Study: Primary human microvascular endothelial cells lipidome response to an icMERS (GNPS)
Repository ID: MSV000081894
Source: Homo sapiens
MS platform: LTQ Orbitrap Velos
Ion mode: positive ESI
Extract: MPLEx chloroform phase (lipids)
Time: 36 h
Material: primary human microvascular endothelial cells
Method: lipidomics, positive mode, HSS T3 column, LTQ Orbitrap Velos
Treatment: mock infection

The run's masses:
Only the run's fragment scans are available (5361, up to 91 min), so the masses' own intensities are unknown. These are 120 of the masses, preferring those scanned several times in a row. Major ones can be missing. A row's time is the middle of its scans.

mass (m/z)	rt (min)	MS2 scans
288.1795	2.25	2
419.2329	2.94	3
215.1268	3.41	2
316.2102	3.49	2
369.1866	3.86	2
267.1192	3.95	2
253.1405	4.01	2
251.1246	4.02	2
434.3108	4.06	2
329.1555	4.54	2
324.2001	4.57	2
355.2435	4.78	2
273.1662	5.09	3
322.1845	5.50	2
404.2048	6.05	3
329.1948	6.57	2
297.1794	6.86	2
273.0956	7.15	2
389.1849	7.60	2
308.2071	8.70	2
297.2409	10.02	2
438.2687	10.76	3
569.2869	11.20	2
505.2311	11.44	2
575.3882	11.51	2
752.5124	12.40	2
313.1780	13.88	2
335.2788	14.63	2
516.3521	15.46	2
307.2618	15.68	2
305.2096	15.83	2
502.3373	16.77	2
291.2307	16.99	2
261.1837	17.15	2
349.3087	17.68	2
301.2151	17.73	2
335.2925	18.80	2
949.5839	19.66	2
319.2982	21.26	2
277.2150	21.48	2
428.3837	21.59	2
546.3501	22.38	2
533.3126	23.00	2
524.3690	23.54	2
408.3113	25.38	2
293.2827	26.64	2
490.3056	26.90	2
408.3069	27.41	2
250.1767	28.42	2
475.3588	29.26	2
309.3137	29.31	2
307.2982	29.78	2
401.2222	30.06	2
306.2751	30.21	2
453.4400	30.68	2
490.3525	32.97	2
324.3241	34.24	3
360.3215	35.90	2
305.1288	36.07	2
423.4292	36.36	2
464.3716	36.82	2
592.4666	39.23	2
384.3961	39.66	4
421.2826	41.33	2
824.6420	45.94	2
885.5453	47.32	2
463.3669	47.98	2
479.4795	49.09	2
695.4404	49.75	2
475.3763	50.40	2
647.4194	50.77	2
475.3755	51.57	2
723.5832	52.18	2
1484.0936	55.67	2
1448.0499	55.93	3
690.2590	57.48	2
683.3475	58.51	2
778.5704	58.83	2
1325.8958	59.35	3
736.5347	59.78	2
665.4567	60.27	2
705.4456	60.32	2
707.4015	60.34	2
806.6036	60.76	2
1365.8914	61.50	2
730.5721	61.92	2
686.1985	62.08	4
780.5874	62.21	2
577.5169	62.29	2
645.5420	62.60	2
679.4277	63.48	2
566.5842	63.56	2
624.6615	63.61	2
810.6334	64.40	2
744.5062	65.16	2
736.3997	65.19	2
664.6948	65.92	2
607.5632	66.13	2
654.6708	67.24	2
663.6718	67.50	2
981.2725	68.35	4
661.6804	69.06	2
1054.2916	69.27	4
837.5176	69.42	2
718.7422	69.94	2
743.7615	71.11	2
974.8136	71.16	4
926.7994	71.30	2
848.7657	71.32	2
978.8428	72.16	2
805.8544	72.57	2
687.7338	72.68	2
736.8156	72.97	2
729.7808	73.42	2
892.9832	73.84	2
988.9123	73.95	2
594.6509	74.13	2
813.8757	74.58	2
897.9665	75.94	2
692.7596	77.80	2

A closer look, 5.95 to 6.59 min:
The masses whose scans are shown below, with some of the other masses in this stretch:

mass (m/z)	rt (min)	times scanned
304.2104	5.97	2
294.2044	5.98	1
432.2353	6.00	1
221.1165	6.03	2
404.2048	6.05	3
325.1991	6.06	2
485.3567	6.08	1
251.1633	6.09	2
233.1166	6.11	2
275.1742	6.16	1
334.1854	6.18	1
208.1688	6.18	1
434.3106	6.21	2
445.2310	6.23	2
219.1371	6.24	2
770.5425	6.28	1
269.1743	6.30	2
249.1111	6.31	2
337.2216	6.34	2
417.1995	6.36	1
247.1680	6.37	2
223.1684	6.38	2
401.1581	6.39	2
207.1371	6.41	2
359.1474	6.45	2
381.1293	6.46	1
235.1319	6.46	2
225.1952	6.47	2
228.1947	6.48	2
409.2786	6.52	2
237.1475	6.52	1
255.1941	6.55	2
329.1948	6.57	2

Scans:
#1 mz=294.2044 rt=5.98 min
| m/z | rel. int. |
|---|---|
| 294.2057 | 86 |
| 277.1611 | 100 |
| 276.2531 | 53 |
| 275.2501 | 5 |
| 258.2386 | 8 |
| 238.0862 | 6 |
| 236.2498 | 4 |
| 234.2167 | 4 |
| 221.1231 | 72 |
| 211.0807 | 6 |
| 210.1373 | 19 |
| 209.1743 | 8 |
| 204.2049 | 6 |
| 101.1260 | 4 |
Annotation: Tentative composition C17H28NO3+. A better scan would help confirm this.

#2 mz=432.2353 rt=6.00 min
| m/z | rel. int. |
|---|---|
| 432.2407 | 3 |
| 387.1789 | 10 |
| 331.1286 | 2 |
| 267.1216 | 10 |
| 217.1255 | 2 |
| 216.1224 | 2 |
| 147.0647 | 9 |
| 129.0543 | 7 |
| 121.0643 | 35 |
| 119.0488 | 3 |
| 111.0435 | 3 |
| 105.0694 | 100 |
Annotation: Tentative composition C24H34NO6+. Estimated probability 0.85.
Peaks: 105.0694 = C8H9+ | 121.0643 = C8H9O+ | 129.0543 = C6H9O3+ | 147.0647 = C6H11O4+ | 267.1216 = C14H19O5+ loss of C10H15NO | 387.1789 = C22H27O6+ loss of C2H7N | 432.2407 = C24H34NO6+ precursor

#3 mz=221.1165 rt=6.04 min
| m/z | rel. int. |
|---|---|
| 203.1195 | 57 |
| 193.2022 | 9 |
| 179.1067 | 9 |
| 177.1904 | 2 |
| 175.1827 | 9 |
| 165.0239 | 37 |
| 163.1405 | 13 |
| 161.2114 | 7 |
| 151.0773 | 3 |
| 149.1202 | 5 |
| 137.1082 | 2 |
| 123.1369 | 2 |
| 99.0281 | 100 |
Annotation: Ion formula C13H17O3+; adduct and structure open. A better scan would help confirm this. Some main peaks are unassigned, so the spectrum may be mixed.

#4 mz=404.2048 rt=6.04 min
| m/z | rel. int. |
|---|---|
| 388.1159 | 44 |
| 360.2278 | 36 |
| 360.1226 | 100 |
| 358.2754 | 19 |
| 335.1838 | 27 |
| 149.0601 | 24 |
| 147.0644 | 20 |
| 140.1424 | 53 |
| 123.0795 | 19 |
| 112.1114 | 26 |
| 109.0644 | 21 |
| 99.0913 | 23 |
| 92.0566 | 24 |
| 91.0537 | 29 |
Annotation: Tentative composition C22H30NO6+. A better scan would help confirm this.

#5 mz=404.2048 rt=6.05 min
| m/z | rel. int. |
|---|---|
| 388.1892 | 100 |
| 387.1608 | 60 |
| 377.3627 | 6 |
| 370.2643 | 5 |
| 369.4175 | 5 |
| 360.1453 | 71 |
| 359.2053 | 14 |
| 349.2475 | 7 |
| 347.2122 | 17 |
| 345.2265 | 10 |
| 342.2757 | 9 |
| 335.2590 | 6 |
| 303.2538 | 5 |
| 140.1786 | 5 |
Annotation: Tentative composition C22H30NO6+. A better scan would help confirm this.

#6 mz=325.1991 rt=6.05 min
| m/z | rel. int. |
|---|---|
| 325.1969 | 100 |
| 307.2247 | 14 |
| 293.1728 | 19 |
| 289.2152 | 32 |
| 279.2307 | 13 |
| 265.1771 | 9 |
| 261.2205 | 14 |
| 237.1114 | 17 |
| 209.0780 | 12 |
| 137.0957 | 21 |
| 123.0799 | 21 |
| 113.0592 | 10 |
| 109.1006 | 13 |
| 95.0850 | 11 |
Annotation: Neutral losses: CH4O to 293.1728. By mass alone: 137.0957 C9H13O+, 123.0799 C8H11O+, 109.1006 C8H13+, 95.0850 C7H11+.

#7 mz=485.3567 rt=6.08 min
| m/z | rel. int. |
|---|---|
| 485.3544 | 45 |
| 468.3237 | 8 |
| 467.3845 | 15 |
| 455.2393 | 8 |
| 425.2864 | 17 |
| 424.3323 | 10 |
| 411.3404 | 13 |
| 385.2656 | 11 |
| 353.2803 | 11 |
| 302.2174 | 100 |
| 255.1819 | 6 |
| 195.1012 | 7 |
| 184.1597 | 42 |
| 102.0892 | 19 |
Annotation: Likely formula C26H48N2O6 ([M+H]+, ion C26H49N2O6+). A better scan would help confirm this. Estimated probability 0.86.
Ranked candidates for C26H48N2O6 [M+H]+: CC1(C)CC(OC(=O)CCC(=O)OC2CC(C)(C)N(CCO)C(C)(C)C2)CC(C)(C)N1CCO (0.40) | CCON1C(C)(C)CC(OC(=O)CCC(=O)OC2CC(C)(C)N(OCC)C(C)(C)C2)CC1(C)C (0.07) | other (0.53)
Peaks: 195.1012 = C11H15O3+ | 353.2803 = C20H37N2O3+ loss of C6H12O3 | 425.2864 = C24H41O6+ loss of C2H8N2 | 485.3544 = C26H49N2O6+ precursor

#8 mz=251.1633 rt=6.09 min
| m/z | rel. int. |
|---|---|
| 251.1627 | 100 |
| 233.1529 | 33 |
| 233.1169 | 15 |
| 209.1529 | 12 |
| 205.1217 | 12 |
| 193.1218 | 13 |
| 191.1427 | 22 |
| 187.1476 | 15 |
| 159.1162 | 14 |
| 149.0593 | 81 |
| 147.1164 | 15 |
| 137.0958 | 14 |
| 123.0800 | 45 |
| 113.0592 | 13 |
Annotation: Ion formula C15H23O3+; adduct and structure open. Estimated probability 1.00.
Peaks: 113.0592 = C6H9O2+ loss of C9H14O | 123.0800 = C8H11O+ loss of C7H12O2 | 137.0958 = C9H13O+ loss of C6H10O2 | 147.1164 = C11H15+ loss of C4H8O3 | 149.0593 = C9H9O2+ loss of C6H14O | 159.1162 = C12H15+ loss of C3H8O3 | 187.1476 = C14H19+ loss of CH2O2 + H2O | 191.1427 = C13H19O+ loss of C2H4O2 | 193.1218 = C12H17O2+ loss of C3H6O | 205.1217 = C13H17O2+ loss of C2H6O | 209.1529 = C13H21O2+ loss of C2H2O | 233.1529 = C15H21O2+ loss of H2O | 251.1627 = C15H23O3+ precursor

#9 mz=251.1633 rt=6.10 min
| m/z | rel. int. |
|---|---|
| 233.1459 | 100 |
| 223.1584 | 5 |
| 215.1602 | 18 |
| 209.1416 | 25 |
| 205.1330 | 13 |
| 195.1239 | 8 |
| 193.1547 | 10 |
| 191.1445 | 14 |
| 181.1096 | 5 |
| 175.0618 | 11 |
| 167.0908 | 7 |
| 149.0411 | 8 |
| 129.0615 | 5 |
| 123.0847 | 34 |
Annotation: Tentative composition C15H23O3+. A better scan would help confirm this. Some main peaks are unassigned, so the spectrum may be mixed.

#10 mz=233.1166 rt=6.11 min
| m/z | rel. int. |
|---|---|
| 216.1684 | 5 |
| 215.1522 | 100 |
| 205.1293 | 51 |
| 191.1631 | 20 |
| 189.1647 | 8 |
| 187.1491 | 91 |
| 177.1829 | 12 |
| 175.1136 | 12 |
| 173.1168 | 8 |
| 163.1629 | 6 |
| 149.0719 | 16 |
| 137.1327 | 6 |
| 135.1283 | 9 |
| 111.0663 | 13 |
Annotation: Ion formula C14H17O3+; adduct and structure open. A better scan would help confirm this. Some main peaks are unassigned, so the spectrum may be mixed.

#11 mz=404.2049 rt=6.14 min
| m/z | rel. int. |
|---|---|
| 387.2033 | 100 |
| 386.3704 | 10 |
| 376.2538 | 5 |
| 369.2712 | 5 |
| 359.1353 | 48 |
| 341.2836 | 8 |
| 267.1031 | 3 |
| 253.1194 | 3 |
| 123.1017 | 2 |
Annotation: Ion formula C22H30NO6+; adduct and structure open. A better scan would help confirm this. Estimated probability 0.92.
Peaks: 387.2033 = C22H29NO5+•

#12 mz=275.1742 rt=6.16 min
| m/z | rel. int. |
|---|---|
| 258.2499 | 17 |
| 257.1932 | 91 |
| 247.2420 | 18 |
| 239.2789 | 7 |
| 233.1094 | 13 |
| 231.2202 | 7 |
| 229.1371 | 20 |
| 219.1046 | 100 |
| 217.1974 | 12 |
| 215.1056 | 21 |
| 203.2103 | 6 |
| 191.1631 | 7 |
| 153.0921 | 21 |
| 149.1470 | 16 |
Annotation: Tentative composition C16H23N2O2+. Another ion of the same compound would help confirm this.

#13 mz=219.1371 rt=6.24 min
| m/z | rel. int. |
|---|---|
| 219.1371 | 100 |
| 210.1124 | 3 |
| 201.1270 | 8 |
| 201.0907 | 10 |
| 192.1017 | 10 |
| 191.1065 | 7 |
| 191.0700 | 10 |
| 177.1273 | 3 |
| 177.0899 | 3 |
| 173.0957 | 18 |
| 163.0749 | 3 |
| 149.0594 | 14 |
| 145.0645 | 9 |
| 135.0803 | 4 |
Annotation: Likely formula C14H18O2 ([M+H]+, ion C14H19O2+). Estimated probability 0.88.
Peaks: 135.0803 = C9H11O+ loss of C5H8O | 145.0645 = C10H9O+ loss of C4H10O | 149.0594 = C9H9O2+ loss of C5H10 | 163.0749 = C10H11O2+ loss of C4H8 | 173.0957 = C12H13O+ loss of C2H6O | 177.0899 = C11H13O2+ loss of C3H6 | 177.1273 = C12H17O+ loss of C2H2O | 191.1065 = C12H15O2+ loss of C2H4 | 201.1270 = C14H17O+ loss of H2O | 219.1371 = C14H19O2+ precursor

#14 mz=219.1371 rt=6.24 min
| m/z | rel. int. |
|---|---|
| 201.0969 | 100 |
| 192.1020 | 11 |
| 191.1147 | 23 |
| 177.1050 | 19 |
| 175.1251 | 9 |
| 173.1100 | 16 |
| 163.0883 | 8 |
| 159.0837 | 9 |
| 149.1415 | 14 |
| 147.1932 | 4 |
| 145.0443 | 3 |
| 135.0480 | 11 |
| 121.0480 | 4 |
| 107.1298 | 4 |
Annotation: Ion formula C14H19O2+; adduct and structure open. A better scan would help confirm this. Some main peaks are unassigned, so the spectrum may be mixed.

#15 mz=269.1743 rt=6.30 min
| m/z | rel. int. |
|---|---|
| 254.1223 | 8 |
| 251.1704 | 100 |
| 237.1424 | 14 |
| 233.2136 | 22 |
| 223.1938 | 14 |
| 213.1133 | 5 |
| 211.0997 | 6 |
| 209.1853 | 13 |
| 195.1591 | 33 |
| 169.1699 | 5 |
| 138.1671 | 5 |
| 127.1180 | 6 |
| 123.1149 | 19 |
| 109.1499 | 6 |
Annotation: Ion formula C15H25O4+; adduct and structure open. A better scan would help confirm this. Some main peaks are unassigned, so the spectrum may be mixed.

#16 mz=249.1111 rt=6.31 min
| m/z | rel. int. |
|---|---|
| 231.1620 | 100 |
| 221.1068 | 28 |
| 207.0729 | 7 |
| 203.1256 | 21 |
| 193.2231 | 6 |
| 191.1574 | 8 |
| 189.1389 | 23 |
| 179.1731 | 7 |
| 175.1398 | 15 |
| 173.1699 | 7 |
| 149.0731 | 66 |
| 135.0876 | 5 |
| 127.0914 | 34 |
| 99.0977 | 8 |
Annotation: Ion formula C14H17O4+; adduct and structure open. A better scan would help confirm this. Some main peaks are unassigned, so the spectrum may be mixed.

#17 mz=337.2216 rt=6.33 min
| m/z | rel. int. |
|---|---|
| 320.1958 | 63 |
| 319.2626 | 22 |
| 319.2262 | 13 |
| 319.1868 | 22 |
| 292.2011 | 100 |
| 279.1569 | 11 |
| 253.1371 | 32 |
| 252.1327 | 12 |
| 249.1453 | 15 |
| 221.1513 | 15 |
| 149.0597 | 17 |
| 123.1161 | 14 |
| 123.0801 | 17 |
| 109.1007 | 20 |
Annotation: Neutral losses: NH3 to 320.1958, CH3NO to 292.2011. By mass alone: 123.1161 C9H15+, 123.0801 C8H11O+, 109.1007 C8H13+.

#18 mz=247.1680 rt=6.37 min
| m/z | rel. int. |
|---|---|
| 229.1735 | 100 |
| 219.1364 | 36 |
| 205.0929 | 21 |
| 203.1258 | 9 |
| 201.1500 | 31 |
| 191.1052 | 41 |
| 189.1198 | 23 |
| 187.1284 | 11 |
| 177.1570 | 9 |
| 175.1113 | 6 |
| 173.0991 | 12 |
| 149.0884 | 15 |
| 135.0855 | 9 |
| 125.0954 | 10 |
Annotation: Tentative composition C16H23O2+. Some main peaks are unassigned, so the spectrum may be mixed.

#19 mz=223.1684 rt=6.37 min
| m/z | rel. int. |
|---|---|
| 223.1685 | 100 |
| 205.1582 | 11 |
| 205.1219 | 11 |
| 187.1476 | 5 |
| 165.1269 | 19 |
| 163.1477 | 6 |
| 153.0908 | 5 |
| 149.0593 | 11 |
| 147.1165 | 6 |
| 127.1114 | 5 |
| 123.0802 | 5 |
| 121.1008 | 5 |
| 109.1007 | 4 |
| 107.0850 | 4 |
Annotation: Likely formula C14H22O2 ([M+H]+, ion C14H23O2+). Estimated probability 0.97.
Peaks: 107.0850 = C8H11+ loss of C6H12O2 | 109.1007 = C8H13+ loss of C6H10O2 | 121.1008 = C9H13+ loss of C5H10O2 | 123.0802 = C8H11O+ loss of C6H12O | 127.1114 = C8H15O+ loss of C6H8O | 147.1165 = C11H15+ loss of C3H8O2 | 153.0908 = C9H13O2+ loss of C5H10 | 163.1477 = C12H19+ loss of C2H4O2 | 165.1269 = C11H17O+ loss of C3H6O | 187.1476 = C14H19+ loss of 2 H2O | 205.1582 = C14H21O+ loss of H2O | 223.1685 = C14H23O2+ precursor

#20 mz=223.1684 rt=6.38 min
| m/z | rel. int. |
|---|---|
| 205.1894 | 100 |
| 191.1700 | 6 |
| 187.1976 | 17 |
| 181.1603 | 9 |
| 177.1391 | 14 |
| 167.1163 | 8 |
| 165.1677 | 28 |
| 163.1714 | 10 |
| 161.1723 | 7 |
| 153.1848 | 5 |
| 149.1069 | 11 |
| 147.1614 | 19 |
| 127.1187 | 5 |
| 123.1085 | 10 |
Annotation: Ion formula C14H23O2+; adduct and structure open. A better scan would help confirm this. Some main peaks are unassigned, so the spectrum may be mixed.

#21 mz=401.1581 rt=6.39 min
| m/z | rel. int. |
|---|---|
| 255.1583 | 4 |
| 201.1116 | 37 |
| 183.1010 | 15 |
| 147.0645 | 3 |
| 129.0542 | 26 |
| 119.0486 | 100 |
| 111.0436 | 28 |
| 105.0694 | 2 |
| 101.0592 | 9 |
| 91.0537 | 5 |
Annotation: Tentative composition C22H25O7+. Estimated probability 0.65.
Ranked candidates for C22H24O7 [M+H]+: Cc1ccc(C(=O)OCC2OC(O)C(C)(O)C2OC(=O)c2ccc(C)cc2)cc1 (0.27) | COC(=O)CC(OC(=O)c1ccccc1C)C(O)COC(=O)c1ccccc1C (0.04) | Cc1ccc(C(=O)OC2OC3COC(c4ccc(C)cc4)OC3C(O)C2O)cc1 (0.04) | Cc1ccccc1C(=O)OCC1OC(O)C(C)(O)C1OC(=O)c1ccccc1C (0.04) | other (0.61)
Peaks: 91.0537 = C7H7+ | 101.0592 = C5H9O2+ | 111.0436 = C6H7O2+ | 119.0486 = C8H7O+ | 129.0542 = C6H9O3+ | 183.1010 = C10H15O3+ | 201.1116 = C10H17O4+

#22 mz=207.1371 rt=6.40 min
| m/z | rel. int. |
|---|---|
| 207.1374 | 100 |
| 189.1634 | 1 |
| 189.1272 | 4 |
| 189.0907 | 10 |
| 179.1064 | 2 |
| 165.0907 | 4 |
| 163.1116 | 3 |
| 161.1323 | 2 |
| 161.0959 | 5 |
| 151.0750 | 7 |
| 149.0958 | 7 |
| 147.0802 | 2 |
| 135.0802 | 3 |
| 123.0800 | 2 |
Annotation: Likely formula C13H18O2 ([M+H]+, ion C13H19O2+). Estimated probability 0.74.
Peaks: 123.0800 = C8H11O+ loss of C5H8O | 135.0802 = C9H11O+ loss of C4H8O | 147.0802 = C10H11O+ loss of C3H8O | 149.0958 = C10H13O+ loss of C3H6O | 151.0750 = C9H11O2+ loss of C4H8 | 161.0959 = C11H13O+ loss of C2H6O | 161.1323 = C12H17+ loss of CH2O2 | 163.1116 = C11H15O+ loss of C2H4O | 165.0907 = C10H13O2+ loss of C3H6 | 179.1064 = C11H15O2+ loss of C2H4 | 189.1272 = C13H17O+ loss of H2O | 207.1374 = C13H19O2+ precursor

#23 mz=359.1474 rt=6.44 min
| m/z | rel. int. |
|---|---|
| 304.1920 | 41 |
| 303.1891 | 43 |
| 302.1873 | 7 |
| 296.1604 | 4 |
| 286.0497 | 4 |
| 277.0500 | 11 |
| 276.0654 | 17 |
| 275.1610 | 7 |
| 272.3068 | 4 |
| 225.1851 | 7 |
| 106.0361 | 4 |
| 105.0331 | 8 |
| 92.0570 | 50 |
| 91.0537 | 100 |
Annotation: Ion formula C20H23O6+; adduct and structure open. A better scan would help confirm this.

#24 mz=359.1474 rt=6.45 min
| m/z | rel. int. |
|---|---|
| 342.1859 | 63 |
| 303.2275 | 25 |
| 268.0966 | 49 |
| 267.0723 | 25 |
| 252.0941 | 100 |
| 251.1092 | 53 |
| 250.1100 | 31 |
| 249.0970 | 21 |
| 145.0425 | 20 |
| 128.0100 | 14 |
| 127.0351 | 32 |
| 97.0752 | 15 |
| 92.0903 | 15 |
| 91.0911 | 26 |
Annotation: Ion formula C20H23O6+; adduct and structure open. A better scan would help confirm this. Some main peaks are unassigned, so the spectrum may be mixed.

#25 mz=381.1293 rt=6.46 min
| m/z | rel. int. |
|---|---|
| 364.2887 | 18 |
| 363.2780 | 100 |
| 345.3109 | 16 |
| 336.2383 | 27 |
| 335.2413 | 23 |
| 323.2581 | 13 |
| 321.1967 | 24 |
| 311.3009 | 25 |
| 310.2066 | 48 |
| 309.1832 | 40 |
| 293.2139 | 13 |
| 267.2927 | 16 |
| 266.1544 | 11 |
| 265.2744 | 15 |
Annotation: Tentative composition C20H22NaO6+. A better scan would help confirm this.

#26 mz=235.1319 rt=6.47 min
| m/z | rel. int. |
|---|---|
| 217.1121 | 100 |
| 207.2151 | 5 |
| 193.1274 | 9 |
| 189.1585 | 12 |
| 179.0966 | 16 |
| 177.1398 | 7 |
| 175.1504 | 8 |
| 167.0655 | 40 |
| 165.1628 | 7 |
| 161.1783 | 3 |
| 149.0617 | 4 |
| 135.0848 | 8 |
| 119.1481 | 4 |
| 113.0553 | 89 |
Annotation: Ion formula C14H19O3+; adduct and structure open. A better scan would help confirm this. Some main peaks are unassigned, so the spectrum may be mixed.

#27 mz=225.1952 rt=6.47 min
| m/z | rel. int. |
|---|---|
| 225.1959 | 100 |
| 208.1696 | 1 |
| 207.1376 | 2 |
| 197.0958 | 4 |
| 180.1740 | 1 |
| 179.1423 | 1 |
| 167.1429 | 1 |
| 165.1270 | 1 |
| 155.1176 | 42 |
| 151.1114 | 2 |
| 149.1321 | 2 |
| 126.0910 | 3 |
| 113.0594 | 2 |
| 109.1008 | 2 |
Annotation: Likely formula C13H24N2O ([M+H]+, ion C13H25N2O+). Estimated probability 0.82.
Peaks: 109.1008 = C8H13+ loss of C5H12N2O | 126.0910 = C7H12NO+ loss of C6H13N | 149.1321 = C11H17+ loss of C2H8N2O | 155.1176 = C8H15N2O+ loss of C5H10 | 225.1959 = C13H25N2O+ precursor

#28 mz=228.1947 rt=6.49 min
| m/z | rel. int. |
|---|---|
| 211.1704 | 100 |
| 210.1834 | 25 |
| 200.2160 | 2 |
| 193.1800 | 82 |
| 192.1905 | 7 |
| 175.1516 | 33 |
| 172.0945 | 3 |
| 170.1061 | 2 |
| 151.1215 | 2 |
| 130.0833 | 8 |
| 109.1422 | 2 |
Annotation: Ion formula C13H26NO2+; adduct and structure open.

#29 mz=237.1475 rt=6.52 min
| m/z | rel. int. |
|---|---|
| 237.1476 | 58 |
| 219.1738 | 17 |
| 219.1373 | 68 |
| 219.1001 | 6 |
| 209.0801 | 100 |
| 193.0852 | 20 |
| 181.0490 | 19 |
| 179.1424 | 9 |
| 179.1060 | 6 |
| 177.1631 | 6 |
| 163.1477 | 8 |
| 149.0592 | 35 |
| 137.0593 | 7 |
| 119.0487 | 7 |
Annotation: Likely formula C14H20O3 ([M+H]+, ion C14H21O3+).

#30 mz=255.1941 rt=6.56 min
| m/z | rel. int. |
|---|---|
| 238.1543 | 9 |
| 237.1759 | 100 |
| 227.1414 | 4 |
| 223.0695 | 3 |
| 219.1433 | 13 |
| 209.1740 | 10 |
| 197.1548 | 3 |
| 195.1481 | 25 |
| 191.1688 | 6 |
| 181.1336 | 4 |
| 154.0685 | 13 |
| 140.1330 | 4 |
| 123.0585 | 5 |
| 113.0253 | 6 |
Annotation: Ion formula C15H27O3+; adduct and structure open. A better scan would help confirm this. Some main peaks are unassigned, so the spectrum may be mixed.

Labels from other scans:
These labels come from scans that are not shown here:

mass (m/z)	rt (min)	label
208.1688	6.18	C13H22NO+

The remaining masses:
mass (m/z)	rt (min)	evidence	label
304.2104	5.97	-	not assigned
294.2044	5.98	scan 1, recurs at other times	tentatively C17H28NO3+ (perhaps background, or a peak's tail)
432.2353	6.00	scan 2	tentatively C24H34NO6+
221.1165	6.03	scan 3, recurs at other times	probably C13H17O3+ (the spectrum may be mixed) (perhaps background, or a peak's tail)
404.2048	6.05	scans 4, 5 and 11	tentatively C22H30NO6+
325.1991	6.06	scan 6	not assigned
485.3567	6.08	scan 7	probably C26H48N2O6 [M+H]+
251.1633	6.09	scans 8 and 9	C15H23O3+
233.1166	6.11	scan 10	probably C14H17O3+ (the spectrum may be mixed)
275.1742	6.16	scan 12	tentatively C16H23N2O2+
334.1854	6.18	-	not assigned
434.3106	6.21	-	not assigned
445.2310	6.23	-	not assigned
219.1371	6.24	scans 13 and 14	probably C14H18O2 [M+H]+
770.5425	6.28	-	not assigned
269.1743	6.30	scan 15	probably C15H25O4+ (the spectrum may be mixed)
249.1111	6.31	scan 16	probably C14H17O4+ (the spectrum may be mixed)
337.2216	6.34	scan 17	not assigned
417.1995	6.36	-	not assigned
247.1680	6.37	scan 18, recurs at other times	tentatively C16H23O2+ (the spectrum may be mixed) (perhaps background, or a peak's tail)
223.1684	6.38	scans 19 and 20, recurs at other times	probably C14H22O2 [M+H]+ (perhaps background, or a peak's tail)
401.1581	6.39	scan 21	tentatively C22H25O7+
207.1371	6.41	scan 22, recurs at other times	probably C13H18O2 [M+H]+ (perhaps background, or a peak's tail)
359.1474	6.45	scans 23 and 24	probably C20H23O6+
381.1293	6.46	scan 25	tentatively C20H22NaO6+
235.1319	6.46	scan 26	probably C14H19O3+ (the spectrum may be mixed)
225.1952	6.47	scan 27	probably C13H24N2O [M+H]+
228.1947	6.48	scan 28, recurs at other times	probably C13H26NO2+ (perhaps background, or a peak's tail)
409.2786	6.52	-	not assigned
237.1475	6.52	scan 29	probably C14H20O3 [M+H]+
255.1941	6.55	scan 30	probably C15H27O3+ (the spectrum may be mixed)
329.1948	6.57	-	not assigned